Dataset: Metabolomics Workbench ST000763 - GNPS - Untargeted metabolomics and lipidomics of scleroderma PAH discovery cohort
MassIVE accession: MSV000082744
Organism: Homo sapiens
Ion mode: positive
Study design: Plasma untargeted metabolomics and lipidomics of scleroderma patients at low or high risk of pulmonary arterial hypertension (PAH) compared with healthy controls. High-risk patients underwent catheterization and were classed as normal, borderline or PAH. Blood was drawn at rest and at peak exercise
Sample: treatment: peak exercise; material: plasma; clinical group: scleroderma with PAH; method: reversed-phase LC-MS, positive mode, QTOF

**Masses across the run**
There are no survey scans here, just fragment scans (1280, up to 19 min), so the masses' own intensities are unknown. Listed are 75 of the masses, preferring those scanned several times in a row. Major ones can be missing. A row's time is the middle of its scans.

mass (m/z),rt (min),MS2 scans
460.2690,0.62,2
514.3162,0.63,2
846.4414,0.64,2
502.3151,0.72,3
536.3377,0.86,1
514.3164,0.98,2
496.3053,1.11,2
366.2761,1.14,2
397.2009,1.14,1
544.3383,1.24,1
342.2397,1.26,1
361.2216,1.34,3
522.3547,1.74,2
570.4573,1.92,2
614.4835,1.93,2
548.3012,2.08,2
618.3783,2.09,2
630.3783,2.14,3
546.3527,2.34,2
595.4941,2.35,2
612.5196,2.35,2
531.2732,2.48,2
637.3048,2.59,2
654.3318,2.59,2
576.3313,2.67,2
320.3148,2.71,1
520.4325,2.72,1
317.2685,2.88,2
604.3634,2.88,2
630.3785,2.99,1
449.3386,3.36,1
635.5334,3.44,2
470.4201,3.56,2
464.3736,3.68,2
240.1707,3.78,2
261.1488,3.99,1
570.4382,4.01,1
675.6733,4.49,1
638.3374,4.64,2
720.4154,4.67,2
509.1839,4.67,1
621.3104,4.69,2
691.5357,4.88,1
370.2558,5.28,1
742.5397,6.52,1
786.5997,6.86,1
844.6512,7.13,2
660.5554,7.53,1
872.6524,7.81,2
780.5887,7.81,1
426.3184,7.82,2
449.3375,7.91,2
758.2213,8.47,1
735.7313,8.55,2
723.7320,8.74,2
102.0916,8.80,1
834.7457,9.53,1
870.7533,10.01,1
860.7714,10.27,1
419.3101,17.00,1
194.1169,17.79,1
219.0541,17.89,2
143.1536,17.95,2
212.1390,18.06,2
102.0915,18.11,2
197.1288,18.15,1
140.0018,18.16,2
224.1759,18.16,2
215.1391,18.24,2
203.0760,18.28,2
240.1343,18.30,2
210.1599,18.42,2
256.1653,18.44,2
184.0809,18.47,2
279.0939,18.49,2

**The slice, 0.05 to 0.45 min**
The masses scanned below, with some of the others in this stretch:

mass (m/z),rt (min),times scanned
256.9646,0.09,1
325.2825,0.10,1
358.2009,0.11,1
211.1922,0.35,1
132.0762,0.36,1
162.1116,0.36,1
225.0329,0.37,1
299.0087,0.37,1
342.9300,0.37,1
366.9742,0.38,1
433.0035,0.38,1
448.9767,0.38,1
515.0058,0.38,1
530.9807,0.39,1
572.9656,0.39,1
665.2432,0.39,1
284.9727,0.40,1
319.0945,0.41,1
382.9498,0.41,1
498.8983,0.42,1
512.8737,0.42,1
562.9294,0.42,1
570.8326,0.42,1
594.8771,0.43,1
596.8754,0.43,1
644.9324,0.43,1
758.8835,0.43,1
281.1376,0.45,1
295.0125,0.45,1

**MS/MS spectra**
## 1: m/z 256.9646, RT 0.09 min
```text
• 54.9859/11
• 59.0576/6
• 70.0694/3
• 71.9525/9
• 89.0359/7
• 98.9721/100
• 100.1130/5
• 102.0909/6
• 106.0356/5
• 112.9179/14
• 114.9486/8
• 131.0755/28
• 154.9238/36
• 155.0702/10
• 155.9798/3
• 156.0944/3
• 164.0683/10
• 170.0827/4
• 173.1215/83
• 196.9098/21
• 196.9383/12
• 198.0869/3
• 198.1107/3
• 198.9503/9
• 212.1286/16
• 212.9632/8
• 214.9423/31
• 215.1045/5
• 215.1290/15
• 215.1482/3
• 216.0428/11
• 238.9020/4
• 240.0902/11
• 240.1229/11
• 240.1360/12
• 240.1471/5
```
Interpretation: Likely inorganic or metal-containing ion. This scan alone may not settle the call.

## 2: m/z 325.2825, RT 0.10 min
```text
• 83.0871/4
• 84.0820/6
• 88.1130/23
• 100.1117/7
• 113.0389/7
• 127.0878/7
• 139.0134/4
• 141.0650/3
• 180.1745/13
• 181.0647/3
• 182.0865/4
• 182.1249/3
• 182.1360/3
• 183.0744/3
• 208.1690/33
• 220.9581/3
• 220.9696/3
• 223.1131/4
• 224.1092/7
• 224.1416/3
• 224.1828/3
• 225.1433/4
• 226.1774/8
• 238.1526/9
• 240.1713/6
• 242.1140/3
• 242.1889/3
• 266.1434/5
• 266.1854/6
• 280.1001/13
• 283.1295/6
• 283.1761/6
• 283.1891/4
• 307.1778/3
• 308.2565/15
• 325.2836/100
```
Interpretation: Best ion formula, uncertain: C19H37N2O2+. This scan alone may not settle the call.

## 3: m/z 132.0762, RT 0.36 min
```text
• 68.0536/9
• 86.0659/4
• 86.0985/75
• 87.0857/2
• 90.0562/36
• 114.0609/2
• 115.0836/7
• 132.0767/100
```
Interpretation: The ion is C4H10N3O2+. This scan alone may not settle the call.

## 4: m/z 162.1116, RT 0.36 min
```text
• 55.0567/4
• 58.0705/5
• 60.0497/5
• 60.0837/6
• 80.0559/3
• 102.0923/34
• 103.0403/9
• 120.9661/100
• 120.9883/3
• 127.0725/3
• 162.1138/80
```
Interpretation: The ion is C7H16NO3+.

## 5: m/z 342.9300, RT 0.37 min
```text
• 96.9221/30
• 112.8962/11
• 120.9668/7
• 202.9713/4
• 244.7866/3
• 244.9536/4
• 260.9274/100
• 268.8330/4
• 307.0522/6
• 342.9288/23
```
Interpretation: Likely inorganic or metal-containing ion.

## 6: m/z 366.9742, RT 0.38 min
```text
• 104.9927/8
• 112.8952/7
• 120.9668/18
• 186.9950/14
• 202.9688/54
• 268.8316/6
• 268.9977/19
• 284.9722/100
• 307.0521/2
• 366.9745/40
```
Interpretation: Likely inorganic or metal-containing ion.

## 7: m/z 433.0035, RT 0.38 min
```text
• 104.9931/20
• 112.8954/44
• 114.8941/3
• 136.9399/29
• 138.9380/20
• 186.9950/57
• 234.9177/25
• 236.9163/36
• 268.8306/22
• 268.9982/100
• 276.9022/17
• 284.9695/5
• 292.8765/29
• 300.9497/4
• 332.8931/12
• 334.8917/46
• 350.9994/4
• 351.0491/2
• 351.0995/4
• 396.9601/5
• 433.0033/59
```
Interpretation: Likely inorganic or metal-containing ion.

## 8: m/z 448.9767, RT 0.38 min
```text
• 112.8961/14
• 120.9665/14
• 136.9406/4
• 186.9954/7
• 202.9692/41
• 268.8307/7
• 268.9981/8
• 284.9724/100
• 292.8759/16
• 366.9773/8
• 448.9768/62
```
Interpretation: Likely inorganic or metal-containing ion.

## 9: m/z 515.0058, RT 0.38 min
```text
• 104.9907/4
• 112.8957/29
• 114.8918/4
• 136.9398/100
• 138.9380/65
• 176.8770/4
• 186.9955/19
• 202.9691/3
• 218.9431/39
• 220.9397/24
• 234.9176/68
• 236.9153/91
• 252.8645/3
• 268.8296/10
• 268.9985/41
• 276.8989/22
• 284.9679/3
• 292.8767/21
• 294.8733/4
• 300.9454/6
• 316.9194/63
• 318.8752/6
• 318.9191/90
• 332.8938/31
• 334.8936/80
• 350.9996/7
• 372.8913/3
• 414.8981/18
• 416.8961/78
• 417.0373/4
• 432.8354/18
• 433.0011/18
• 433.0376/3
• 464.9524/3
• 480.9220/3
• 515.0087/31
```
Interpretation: Likely inorganic or metal-containing ion.

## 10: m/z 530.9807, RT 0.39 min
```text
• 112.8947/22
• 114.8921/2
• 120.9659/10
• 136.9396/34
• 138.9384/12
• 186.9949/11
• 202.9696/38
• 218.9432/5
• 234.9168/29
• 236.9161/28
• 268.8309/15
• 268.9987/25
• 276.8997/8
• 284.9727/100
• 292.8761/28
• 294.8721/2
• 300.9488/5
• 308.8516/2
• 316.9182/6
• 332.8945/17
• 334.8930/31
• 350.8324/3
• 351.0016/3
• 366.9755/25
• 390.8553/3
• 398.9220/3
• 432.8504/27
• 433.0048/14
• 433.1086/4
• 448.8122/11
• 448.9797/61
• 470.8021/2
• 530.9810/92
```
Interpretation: Likely inorganic or metal-containing ion.

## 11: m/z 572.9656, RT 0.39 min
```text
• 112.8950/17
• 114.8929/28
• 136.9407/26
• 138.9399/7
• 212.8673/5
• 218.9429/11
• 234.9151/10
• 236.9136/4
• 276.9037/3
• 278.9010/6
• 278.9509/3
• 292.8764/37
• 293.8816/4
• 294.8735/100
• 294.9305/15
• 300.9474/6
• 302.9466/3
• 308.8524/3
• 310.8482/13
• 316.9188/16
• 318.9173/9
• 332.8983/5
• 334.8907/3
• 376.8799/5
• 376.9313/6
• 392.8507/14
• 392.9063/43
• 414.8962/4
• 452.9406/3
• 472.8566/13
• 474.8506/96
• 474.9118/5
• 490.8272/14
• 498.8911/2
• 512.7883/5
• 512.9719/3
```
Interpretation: Likely inorganic or metal-containing ion.

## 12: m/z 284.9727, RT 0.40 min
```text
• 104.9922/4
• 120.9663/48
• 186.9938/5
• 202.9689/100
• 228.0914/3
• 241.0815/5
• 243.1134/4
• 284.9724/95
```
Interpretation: Likely inorganic or metal-containing ion.

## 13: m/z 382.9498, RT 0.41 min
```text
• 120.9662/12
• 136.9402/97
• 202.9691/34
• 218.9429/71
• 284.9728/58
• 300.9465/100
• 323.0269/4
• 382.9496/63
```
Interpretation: Likely inorganic or metal-containing ion.

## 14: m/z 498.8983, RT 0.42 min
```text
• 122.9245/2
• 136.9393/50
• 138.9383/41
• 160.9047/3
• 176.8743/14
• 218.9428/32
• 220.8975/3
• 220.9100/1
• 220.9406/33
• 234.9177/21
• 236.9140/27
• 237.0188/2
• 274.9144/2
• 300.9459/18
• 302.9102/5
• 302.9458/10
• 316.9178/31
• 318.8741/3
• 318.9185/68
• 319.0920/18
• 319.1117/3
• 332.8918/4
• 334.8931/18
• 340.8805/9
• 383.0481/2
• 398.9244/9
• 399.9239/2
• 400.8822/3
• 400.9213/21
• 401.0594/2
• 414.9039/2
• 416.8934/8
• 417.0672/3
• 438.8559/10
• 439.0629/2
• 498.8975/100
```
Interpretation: Likely salt cluster ion.

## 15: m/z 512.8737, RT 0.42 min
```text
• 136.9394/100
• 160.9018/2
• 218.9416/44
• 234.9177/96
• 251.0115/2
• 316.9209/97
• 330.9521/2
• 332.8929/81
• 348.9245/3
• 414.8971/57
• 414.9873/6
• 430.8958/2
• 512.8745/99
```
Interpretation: Likely inorganic or metal-containing ion.

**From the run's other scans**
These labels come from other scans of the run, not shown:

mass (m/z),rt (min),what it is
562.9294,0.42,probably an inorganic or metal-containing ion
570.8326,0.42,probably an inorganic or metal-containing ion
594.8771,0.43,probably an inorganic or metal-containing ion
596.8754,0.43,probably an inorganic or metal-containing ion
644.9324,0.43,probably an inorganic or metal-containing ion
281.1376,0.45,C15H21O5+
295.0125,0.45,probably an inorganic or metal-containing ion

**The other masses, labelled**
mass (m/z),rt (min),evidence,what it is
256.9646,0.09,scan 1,probably an inorganic or metal-containing ion
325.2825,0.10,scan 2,tentatively C19H37N2O2+
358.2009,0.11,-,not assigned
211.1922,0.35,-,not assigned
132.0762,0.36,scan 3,probably C4H10N3O2+
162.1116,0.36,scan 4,probably C7H16NO3+
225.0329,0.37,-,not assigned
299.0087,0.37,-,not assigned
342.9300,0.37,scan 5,probably an inorganic or metal-containing ion
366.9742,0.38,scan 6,probably an inorganic or metal-containing ion
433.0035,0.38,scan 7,probably an inorganic or metal-containing ion
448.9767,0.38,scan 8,probably an inorganic or metal-containing ion
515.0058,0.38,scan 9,probably an inorganic or metal-containing ion
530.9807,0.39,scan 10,probably an inorganic or metal-containing ion
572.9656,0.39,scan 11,probably an inorganic or metal-containing ion
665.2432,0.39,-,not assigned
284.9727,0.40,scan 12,probably an inorganic or metal-containing ion
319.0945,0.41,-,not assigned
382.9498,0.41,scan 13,probably an inorganic or metal-containing ion
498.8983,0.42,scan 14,probably a salt cluster ion
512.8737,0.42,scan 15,probably an inorganic or metal-containing ion
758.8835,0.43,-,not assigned